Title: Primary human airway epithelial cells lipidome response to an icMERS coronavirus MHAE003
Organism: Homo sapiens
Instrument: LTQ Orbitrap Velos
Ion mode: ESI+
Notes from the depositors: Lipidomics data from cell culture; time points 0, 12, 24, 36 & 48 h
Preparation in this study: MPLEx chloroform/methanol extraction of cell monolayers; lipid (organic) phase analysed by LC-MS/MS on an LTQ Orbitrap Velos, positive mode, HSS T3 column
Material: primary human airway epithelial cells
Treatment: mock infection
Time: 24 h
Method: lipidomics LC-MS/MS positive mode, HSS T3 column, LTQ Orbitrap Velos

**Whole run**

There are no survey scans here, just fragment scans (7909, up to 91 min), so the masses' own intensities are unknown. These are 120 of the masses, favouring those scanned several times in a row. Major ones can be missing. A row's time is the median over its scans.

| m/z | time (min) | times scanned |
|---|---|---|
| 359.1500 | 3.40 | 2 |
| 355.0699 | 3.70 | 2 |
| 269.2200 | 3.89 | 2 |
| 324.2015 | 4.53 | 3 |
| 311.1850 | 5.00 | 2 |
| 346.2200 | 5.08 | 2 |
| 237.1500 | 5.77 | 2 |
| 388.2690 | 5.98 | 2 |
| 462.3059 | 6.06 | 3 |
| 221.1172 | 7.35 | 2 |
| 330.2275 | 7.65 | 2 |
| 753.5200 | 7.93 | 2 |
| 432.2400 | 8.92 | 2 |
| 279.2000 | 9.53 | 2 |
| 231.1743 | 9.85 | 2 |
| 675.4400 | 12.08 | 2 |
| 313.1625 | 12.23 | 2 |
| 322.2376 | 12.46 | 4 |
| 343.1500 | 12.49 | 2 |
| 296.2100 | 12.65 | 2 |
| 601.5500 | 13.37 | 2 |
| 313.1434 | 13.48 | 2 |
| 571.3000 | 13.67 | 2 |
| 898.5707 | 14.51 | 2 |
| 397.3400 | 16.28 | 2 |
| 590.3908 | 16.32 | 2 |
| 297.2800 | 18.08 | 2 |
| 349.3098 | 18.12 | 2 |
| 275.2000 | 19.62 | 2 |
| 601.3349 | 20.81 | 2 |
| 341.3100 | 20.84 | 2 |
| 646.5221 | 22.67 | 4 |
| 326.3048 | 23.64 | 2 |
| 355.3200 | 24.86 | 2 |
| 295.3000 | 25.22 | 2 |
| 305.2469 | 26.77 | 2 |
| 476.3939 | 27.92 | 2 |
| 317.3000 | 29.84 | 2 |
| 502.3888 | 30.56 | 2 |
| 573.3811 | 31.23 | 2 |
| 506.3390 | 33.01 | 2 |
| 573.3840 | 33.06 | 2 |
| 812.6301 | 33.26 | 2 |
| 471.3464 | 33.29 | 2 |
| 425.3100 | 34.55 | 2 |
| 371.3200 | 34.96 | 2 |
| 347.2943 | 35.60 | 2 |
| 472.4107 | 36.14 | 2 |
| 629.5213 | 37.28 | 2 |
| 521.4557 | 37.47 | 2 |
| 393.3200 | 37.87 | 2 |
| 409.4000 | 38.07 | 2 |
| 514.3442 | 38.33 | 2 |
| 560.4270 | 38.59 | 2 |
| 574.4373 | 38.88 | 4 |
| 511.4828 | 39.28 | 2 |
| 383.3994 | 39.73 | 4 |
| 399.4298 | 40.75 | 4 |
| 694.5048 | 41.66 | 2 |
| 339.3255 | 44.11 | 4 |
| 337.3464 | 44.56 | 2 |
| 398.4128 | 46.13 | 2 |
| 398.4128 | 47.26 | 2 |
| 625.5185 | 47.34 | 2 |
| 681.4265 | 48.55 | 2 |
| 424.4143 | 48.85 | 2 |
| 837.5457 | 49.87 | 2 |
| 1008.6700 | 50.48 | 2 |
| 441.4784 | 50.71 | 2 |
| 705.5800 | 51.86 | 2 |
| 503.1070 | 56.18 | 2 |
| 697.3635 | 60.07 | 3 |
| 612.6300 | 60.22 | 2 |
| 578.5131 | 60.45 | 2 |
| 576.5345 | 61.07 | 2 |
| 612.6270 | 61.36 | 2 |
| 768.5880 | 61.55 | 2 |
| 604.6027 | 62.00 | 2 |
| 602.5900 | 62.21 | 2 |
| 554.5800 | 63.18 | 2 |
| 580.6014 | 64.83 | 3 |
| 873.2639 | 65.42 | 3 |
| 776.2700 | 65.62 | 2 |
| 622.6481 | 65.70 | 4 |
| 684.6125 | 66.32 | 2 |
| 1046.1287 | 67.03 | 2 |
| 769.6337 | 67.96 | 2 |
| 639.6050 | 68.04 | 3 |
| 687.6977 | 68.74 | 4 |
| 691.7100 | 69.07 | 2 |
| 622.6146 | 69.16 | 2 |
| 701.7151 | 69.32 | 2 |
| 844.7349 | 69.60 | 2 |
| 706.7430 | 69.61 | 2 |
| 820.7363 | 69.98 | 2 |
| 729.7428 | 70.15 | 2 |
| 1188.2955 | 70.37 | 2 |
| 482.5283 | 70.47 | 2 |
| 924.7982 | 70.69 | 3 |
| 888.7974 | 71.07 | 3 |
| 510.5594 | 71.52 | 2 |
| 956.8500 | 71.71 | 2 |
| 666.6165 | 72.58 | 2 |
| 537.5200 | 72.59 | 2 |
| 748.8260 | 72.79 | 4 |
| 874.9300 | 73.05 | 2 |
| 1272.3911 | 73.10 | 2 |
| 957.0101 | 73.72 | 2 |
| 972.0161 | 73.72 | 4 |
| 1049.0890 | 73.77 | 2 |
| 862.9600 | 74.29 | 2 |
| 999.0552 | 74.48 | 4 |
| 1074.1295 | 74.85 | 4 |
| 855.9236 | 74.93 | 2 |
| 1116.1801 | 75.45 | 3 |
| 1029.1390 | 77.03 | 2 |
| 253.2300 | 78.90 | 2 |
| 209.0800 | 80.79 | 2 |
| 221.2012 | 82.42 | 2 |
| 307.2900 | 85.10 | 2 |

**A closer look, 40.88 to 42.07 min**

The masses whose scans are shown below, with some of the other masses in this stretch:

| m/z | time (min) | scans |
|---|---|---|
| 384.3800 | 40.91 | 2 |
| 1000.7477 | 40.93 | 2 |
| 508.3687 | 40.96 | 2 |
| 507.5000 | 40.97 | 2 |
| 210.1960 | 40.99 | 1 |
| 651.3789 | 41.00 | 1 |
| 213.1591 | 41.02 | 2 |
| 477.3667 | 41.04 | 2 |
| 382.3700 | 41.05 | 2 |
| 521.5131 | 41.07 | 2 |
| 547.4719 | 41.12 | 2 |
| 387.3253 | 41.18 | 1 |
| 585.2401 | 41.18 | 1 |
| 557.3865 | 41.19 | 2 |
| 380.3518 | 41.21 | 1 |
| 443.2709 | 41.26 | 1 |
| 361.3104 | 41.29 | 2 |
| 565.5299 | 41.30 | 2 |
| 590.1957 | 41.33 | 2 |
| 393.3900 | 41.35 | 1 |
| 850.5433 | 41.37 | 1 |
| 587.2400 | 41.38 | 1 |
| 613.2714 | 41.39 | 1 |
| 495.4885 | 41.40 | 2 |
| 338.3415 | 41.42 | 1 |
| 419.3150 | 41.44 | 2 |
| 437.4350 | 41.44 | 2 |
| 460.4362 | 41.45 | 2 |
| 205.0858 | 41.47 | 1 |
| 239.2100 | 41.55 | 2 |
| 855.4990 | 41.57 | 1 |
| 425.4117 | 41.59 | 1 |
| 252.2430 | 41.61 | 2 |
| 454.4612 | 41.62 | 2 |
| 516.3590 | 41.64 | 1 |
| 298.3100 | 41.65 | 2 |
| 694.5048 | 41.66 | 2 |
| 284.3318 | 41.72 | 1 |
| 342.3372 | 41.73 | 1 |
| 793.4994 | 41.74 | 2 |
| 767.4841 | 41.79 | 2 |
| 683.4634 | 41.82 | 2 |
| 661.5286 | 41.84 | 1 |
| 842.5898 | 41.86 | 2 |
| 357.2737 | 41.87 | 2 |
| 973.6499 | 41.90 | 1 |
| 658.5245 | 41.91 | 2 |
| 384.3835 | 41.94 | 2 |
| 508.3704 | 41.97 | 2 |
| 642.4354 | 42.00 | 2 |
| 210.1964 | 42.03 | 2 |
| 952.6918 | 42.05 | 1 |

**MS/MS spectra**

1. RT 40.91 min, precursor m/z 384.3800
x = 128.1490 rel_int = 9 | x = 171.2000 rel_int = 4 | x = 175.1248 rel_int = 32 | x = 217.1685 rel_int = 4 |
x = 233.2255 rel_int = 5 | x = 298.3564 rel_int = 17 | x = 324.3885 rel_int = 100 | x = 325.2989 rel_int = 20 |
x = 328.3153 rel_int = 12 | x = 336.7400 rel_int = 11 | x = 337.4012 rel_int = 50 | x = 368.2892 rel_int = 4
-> Ion formula probably C24H50NO2+. A better scan would help confirm this. Some main peaks are unassigned, so the spectrum may be mixed.

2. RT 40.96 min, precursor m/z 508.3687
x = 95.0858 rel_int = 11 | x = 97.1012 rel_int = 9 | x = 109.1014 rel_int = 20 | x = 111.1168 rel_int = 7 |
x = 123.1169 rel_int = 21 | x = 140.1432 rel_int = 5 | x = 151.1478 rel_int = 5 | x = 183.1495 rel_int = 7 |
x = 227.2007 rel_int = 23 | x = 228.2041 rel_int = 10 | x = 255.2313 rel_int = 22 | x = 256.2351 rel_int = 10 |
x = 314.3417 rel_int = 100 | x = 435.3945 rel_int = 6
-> Low-mass fragments fit 123.1169 C9H15+, 111.1168 C8H15+, 109.1014 C8H13+, 97.1012 C7H13+, 95.0858 C7H11+. No confident formula. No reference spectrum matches.

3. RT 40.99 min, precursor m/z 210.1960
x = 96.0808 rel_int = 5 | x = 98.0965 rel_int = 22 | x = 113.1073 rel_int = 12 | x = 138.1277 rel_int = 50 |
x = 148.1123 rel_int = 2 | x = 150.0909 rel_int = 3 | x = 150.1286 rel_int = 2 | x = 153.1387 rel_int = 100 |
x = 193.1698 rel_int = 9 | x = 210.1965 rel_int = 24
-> C12H24N3+; most likely C12H23N3 as [M+H]+. No structure assigned. Confidence 0.85.
Peak formulas, by exact mass:
  210.1965 precursor
  193.1698 C12H21N2+ (NH3 lost)
  153.1387 C9H17N2+ (C3H7N lost)
  138.1277 C9H16N+ (C3H8N2 lost)
  113.1073 C6H13N2+ (C6H11N lost)
  98.0965 C6H12N+
  96.0808 C6H10N+

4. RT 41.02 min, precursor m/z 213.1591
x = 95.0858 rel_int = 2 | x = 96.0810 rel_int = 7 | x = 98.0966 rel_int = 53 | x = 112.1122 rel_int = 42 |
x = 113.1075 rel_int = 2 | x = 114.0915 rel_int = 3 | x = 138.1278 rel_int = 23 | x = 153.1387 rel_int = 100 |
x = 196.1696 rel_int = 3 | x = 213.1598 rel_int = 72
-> C11H21N2O2+; most likely C11H20N2O2 as [M+H]+. No structure assigned. Confidence 0.90.
Peak formulas, by exact mass:
  213.1598 precursor
  153.1387 C9H17N2+ (C2H4O2 lost)
  138.1278 C9H16N+ (C2H5NO2 lost)
  112.1122 C7H14N+
  98.0966 C6H12N+
  96.0810 C6H10N+

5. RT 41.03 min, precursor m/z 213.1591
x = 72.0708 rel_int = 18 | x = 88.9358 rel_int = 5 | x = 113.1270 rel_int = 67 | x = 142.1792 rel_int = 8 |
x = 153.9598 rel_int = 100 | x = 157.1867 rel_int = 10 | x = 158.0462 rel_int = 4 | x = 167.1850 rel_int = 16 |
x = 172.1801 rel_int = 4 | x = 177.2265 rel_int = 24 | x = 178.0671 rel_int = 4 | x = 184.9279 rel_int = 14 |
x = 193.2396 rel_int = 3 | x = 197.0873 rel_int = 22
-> Composition C11H21N2O2+; not identified further. A better scan would help confirm this. Some main peaks are unassigned, so the spectrum may be mixed.

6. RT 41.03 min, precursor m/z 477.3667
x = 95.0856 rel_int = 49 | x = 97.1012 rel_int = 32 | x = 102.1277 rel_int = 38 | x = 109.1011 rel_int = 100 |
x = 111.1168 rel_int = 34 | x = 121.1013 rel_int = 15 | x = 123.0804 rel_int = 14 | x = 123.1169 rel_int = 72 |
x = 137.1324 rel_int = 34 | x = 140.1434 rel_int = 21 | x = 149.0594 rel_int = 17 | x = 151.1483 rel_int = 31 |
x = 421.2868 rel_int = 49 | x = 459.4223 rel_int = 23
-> Low-mass fragments fit 151.1483 C11H19+, 140.1434 C9H18N+, 137.1324 C10H17+, 123.1169 C9H15+, 121.1013 C9H13+, 111.1168 C8H15+, 109.1011 C8H13+, 102.1277 C6H16N+, 97.1012 C7H13+, 95.0856 C7H11+. Formula candidates: C28H49N2O4+, score 0.32. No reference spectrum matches.

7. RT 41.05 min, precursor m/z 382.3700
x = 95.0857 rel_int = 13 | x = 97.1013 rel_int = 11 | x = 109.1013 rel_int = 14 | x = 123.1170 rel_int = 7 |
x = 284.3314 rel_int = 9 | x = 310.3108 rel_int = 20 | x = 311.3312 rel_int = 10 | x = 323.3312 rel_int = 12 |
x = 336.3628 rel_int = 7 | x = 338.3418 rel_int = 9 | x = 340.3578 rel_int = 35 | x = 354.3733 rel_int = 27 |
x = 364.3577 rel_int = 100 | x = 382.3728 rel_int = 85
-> Low-mass fragments fit 123.1170 C9H15+, 109.1013 C8H13+, 97.1013 C7H13+, 95.0857 C7H11+. No confident formula. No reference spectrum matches.

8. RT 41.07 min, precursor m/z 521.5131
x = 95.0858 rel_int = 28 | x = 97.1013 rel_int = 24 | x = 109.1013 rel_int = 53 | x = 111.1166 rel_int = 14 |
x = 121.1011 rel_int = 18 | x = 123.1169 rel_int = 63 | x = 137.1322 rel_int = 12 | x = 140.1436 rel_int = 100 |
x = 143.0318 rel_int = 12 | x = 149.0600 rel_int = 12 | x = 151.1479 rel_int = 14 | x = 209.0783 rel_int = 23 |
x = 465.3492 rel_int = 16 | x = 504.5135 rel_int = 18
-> Low-mass fragments fit 151.1479 C11H19+, 140.1436 C9H18N+, 137.1322 C10H17+, 123.1169 C9H15+, 121.1011 C9H13+, 111.1166 C8H15+, 109.1013 C8H13+, 97.1013 C7H13+, 95.0858 C7H11+. No confident formula. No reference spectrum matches.

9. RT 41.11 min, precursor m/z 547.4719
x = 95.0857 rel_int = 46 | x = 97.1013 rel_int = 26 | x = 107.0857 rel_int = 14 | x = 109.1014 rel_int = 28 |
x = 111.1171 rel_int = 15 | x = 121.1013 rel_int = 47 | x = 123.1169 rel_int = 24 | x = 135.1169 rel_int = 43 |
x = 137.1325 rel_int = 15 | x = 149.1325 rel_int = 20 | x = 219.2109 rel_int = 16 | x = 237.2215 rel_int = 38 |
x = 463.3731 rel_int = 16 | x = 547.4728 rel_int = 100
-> C35H63O4+; most likely C35H64O5 as [M+H-H2O]+. No structure assigned. Confidence 0.91.
Peak formulas, by exact mass:
  547.4728 precursor
  237.2215 C16H29O+
  219.2109 C16H27+
  149.1325 C11H17+
  137.1325 C10H17+
  135.1169 C10H15+
  123.1169 C9H15+
  121.1013 C9H13+
  111.1171 C8H15+
  109.1014 C8H13+
  107.0857 C8H11+
  97.1013 C7H13+
  95.0857 C7H11+

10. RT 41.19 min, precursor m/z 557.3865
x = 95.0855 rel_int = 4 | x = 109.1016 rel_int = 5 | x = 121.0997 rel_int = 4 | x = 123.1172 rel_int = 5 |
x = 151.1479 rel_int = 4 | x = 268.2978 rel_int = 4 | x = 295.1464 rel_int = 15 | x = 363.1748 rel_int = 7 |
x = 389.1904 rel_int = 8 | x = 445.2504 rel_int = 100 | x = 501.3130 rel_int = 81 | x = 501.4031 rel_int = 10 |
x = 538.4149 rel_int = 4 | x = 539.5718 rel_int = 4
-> Low-mass fragments fit 123.1172 C9H15+, 109.1016 C8H13+. No confident formula. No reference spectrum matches.

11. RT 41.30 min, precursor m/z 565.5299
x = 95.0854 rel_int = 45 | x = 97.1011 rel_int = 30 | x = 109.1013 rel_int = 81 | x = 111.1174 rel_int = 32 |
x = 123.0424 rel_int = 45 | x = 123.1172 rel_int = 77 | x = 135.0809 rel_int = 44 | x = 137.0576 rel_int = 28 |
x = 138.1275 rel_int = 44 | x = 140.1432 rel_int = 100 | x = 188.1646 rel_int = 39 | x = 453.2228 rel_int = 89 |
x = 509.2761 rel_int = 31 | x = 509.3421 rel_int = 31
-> Low-mass fragments fit 140.1432 C9H18N+, 138.1275 C9H16N+, 123.1172 C9H15+, 111.1174 C8H15+, 109.1013 C8H13+, 97.1011 C7H13+, 95.0854 C7H11+. No confident formula. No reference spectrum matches.

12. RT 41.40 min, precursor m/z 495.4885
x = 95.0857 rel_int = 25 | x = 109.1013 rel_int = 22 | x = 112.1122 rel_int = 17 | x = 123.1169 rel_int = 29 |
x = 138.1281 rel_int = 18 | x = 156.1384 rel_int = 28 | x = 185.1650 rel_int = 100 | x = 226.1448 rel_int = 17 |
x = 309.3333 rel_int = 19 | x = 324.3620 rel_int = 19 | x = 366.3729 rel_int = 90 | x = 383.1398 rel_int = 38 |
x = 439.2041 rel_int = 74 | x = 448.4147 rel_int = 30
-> Low-mass fragments fit 138.1281 C9H16N+, 123.1169 C9H15+, 112.1122 C7H14N+, 109.1013 C8H13+, 95.0857 C7H11+. No confident formula. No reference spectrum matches.

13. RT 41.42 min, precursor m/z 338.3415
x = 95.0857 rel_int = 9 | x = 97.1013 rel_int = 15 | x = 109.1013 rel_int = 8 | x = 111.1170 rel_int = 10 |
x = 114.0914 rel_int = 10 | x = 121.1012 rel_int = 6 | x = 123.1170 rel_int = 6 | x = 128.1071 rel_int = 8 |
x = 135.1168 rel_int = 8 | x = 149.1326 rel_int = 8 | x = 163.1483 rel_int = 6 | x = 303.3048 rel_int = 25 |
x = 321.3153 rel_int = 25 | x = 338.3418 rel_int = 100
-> [M+H]+ of FA 22:1 amide, C22H43NO; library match, given at the level the spectrum supports.
Peak formulas, by exact mass:
  338.3418 precursor
  321.3153 C22H41O+ (NH3 lost)
  303.3048 C22H39+ (H2O + NH3 lost)
  163.1483 C12H19+
  149.1326 C11H17+
  135.1168 C10H15+
  128.1071 C7H14NO+
  123.1170 C9H15+
  121.1012 C9H13+
  114.0914 C6H12NO+
  111.1170 C8H15+
  109.1013 C8H13+
  97.1013 C7H13+
  95.0857 C7H11+

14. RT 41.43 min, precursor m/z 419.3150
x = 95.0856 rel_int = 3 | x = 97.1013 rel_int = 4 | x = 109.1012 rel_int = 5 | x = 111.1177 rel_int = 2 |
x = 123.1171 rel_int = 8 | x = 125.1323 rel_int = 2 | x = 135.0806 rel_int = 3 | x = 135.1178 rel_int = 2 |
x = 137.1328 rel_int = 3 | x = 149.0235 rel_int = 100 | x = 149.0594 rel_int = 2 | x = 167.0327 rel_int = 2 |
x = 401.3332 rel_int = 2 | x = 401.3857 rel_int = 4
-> C26H43O4+; most likely C26H42O4 as [M+H]+. No structure assigned. Confidence 0.93.
Peak formulas, by exact mass:
  149.0235 C8H5O3+
  123.1171 C9H15+
  109.1012 C8H13+
  97.1013 C7H13+

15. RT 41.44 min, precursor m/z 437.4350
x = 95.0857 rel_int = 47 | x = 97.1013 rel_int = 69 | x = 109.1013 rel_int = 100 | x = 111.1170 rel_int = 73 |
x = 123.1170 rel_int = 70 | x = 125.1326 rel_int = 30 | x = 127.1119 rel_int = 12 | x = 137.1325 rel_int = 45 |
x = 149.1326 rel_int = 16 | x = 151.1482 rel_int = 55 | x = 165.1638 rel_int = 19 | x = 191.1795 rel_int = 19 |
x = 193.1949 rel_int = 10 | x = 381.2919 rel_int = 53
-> C29H57O2+; most likely C29H56O2 as [M+H]+. No structure assigned. Confidence 0.86.
Peak formulas, by exact mass:
  193.1949 C14H25+
  191.1795 C14H23+
  165.1638 C12H21+
  151.1482 C11H19+
  149.1326 C11H17+
  137.1325 C10H17+
  127.1119 C8H15O+
  125.1326 C9H17+
  123.1170 C9H15+
  111.1170 C8H15+
  109.1013 C8H13+
  97.1013 C7H13+
  95.0857 C7H11+

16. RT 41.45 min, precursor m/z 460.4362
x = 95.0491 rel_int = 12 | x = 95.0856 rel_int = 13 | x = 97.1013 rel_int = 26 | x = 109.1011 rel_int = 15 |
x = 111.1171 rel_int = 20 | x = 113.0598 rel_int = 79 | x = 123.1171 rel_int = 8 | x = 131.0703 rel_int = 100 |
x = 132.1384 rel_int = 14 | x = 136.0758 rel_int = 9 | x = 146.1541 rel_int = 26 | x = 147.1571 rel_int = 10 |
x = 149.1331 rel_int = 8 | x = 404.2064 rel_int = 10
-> Formula candidates: C27H58NO4+, score 0.58. Under C27H58NO4+: peaks explained: 149.1331 C11H17+, 131.0703 C6H11O3+, 123.1171 C9H15+, 113.0598 C6H9O2+, 111.1171 C8H15+, 109.1011 C8H13+, 97.1013 C7H13+, 95.0856 C7H11+, 95.0491 C6H7O+. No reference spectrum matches.

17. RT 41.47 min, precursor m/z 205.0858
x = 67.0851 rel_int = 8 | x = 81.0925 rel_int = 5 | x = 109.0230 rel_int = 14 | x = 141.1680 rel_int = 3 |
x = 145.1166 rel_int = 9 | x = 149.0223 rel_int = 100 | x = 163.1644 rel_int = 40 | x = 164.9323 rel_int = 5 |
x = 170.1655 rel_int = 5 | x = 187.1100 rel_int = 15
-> Composition C12H13O3+; not identified further. Confidence 0.91.
Peak formulas, by exact mass:
  149.0223 C8H5O3+ (C4H8 lost)

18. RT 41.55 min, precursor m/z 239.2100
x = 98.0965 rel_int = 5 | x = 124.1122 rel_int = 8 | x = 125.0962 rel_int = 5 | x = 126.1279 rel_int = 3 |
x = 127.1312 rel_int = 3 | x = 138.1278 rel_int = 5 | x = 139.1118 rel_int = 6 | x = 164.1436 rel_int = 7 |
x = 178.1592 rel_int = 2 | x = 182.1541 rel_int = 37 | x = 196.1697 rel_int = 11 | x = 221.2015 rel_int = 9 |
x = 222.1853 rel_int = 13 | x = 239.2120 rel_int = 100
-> Composition C14H27N2O+; not identified further. Confidence 0.95.
Peak formulas, by exact mass:
  239.2120 precursor
  222.1853 C14H24NO+ (NH3 lost)
  221.2015 C14H25N2+ (H2O lost)
  196.1697 C12H22NO+ (C2H5N lost)
  182.1541 C11H20NO+ (C3H7N lost)
  178.1592 C12H20N+ (C2H7NO lost)
  164.1436 C11H18N+ (C3H9NO lost)
  139.1118 C9H15O+
  138.1278 C9H16N+
  126.1279 C8H16N+
  125.0962 C8H13O+
  124.1122 C8H14N+
  98.0965 C6H12N+

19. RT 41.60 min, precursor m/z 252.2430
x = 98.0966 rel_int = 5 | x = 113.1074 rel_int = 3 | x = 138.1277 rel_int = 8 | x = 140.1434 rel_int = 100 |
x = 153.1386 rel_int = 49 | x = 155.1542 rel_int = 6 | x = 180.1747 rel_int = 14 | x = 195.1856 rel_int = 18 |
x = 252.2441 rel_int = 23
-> C15H30N3+; most likely C15H29N3 as [M+H]+. No structure assigned. Confidence 0.98.
Peak formulas, by exact mass:
  252.2441 precursor
  195.1856 C12H23N2+ (C3H7N lost)
  180.1747 C12H22N+ (C3H8N2 lost)
  155.1542 C9H19N2+ (C6H11N lost)
  153.1386 C9H17N2+ (C6H13N lost)
  140.1434 C9H18N+
  138.1277 C9H16N+
  98.0966 C6H12N+

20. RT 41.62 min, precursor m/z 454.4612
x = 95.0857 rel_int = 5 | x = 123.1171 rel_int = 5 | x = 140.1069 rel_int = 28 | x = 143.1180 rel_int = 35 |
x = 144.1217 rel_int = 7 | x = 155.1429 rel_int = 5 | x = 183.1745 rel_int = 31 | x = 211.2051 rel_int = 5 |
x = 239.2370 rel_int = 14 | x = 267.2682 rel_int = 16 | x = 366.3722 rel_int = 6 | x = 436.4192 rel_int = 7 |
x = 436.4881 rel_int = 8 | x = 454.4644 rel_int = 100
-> Low-mass fragments fit 123.1171 C9H15+, 95.0857 C7H11+. No confident formula. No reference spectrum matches.

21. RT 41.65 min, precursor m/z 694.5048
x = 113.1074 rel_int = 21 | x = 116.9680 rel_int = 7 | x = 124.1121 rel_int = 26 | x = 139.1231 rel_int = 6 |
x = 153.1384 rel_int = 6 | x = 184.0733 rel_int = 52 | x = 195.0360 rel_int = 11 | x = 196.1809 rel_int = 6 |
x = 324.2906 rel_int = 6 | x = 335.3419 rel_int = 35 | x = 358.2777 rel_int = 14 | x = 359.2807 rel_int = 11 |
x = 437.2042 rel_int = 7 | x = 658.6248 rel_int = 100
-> Low-mass fragments fit 153.1384 C9H17N2+, 139.1231 C8H15N2+, 124.1121 C8H14N+, 113.1074 C6H13N2+. No confident formula. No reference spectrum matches.

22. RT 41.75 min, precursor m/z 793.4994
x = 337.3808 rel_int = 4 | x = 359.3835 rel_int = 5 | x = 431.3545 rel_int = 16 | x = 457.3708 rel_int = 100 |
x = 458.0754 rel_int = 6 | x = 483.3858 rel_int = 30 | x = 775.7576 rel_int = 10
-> Ion formula probably C42H75NaO10P+.
Peak formulas, by exact mass:
  483.3858 C32H51O3+
  457.3708 C30H49O3+
  431.3545 C28H47O3+

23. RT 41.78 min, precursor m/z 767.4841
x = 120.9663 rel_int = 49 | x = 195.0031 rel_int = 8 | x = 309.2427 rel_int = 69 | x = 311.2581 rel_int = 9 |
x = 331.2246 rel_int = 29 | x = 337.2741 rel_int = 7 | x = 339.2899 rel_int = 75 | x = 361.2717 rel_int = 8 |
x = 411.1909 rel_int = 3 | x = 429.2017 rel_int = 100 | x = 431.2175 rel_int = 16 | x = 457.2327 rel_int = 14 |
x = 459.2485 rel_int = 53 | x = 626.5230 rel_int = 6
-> C40H73NaO10P+; most likely C40H73O10P as [M+Na]+. No structure assigned. Confidence 0.93. Likely class: Glycerophospholipids.
Peak formulas, by exact mass:
  339.2899 C21H39O3+
  337.2741 C21H37O3+
  331.2246 C19H32NaO3+
  311.2581 C19H35O3+
  309.2427 C19H33O3+
  195.0031 C3H9NaO6P+

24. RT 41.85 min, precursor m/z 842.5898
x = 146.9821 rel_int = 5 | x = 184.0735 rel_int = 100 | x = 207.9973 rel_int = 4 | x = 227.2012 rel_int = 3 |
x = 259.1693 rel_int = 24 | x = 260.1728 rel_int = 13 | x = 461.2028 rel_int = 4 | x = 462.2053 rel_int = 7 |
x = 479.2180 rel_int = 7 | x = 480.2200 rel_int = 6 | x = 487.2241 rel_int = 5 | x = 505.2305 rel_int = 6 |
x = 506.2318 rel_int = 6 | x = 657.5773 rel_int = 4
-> C46H85NO10P+; most likely C46H84NO10P as [M+H]+. No structure assigned. Confidence 0.75.
Peak formulas, by exact mass:
  259.1693 C17H23O2+
  184.0735 C5H15NO4P+

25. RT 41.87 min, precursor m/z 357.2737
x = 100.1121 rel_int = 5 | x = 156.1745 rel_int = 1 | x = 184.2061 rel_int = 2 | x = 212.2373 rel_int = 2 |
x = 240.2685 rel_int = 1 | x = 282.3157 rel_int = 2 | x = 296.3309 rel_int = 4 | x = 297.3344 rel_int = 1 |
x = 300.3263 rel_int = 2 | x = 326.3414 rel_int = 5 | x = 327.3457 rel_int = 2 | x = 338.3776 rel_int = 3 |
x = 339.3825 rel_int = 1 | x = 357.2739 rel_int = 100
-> Low-mass fragments fit 156.1745 C10H22N+, 100.1121 C6H14N+. No confident formula. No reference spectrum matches.

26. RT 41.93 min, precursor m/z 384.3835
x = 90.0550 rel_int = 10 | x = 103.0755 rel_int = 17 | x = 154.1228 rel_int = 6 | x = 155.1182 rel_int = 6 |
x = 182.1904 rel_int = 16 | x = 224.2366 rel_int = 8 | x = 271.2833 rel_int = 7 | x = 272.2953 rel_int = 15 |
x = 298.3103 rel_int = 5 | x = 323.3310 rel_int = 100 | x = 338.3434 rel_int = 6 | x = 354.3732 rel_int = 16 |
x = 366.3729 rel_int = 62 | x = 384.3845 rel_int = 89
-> C24H50NO2+; most likely C24H49NO2 as [M+H]+. No structure assigned. Confidence 0.84.
Peak formulas, by exact mass:
  384.3845 precursor
  366.3729 C24H48NO+ (H2O lost)
  354.3732 C23H48NO+ (CH2O lost)
  338.3434 C22H44NO+ (C2H6O lost)
  323.3310 C22H43O+ (C2H7NO lost)
  298.3103 C19H40NO+ (C5H10O lost)
  272.2953 C17H38NO+
  224.2366 C15H30N+
  182.1904 C12H24N+
  154.1228 C9H16NO+
  103.0755 C5H11O2+
  90.0550 C3H8NO2+

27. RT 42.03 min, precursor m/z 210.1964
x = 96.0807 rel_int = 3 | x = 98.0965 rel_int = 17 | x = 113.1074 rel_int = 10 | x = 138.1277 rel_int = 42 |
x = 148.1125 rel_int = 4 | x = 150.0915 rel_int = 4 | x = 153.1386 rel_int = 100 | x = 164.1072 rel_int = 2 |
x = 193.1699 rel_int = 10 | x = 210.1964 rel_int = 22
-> C12H24N3+; most likely C12H23N3 as [M+H]+. No structure assigned. Confidence 0.85.
Peak formulas, by exact mass:
  210.1964 precursor
  193.1699 C12H21N2+ (NH3 lost)
  153.1386 C9H17N2+ (C3H7N lost)
  138.1277 C9H16N+ (C3H8N2 lost)
  113.1074 C6H13N2+ (C6H11N lost)
  98.0965 C6H12N+

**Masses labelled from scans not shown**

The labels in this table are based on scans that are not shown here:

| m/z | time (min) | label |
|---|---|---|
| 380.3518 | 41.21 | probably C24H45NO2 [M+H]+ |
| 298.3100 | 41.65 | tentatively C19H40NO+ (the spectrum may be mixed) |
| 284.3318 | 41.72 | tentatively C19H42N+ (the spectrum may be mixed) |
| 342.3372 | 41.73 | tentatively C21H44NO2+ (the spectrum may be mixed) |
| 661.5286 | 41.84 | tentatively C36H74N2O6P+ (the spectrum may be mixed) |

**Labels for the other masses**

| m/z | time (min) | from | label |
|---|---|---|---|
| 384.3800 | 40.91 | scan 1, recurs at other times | tentatively C24H50NO2+ (the spectrum may be mixed) (perhaps background, or a peak's tail) |
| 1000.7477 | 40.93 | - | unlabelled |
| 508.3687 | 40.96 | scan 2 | unlabelled |
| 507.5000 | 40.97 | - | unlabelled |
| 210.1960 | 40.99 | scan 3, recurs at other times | probably C12H23N3 [M+H]+ (perhaps background, or a peak's tail) |
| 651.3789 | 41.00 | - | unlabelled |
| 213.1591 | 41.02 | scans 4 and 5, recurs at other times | probably C11H20N2O2 [M+H]+ (perhaps background, or a peak's tail) |
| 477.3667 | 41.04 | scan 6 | unlabelled |
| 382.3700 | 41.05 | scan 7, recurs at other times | unlabelled (perhaps background, or a peak's tail) |
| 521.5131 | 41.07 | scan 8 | unlabelled |
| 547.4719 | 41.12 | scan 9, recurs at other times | probably C35H64O5 [M+H-H2O]+ (perhaps background, or a peak's tail) |
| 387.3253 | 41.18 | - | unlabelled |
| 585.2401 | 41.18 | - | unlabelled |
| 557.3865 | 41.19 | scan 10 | unlabelled |
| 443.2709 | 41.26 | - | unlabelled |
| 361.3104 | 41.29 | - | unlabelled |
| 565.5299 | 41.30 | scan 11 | unlabelled |
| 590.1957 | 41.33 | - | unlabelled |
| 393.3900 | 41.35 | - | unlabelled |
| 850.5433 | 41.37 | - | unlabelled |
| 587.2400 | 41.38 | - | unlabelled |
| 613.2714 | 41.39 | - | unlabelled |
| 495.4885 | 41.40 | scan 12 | unlabelled |
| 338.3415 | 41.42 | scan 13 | putatively FA 22:1 amide, C22H43NO [M+H]+, usually a lab contaminant |
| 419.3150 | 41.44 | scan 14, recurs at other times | probably C26H42O4 [M+H]+ (perhaps background, or a peak's tail) |
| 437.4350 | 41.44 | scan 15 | probably C29H56O2 [M+H]+ |
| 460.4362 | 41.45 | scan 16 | unlabelled |
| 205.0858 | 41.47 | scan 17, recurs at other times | C12H13O3+ (perhaps background, or a peak's tail) |
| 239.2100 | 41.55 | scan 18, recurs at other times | C14H27N2O+ (perhaps background, or a peak's tail) |
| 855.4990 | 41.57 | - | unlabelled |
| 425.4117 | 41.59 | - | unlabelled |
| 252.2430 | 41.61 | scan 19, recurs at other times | probably C15H29N3 [M+H]+ (perhaps background, or a peak's tail) |
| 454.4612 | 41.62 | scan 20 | unlabelled |
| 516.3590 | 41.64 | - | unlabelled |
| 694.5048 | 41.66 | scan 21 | unlabelled |
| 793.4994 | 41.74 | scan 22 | tentatively C42H75NaO10P+ |
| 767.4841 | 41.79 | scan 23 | probably C40H73O10P [M+Na]+ |
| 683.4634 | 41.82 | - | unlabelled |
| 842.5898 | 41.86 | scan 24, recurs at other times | probably C46H84NO10P [M+H]+ (perhaps background, or a peak's tail) |
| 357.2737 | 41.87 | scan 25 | unlabelled |
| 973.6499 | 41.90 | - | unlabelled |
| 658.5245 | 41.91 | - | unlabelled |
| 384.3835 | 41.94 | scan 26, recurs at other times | probably C24H49NO2 [M+H]+ (perhaps background, or a peak's tail) |
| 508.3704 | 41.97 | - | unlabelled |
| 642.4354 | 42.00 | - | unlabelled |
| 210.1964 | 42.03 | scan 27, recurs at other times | probably C12H23N3 [M+H]+ (perhaps background, or a peak's tail) |
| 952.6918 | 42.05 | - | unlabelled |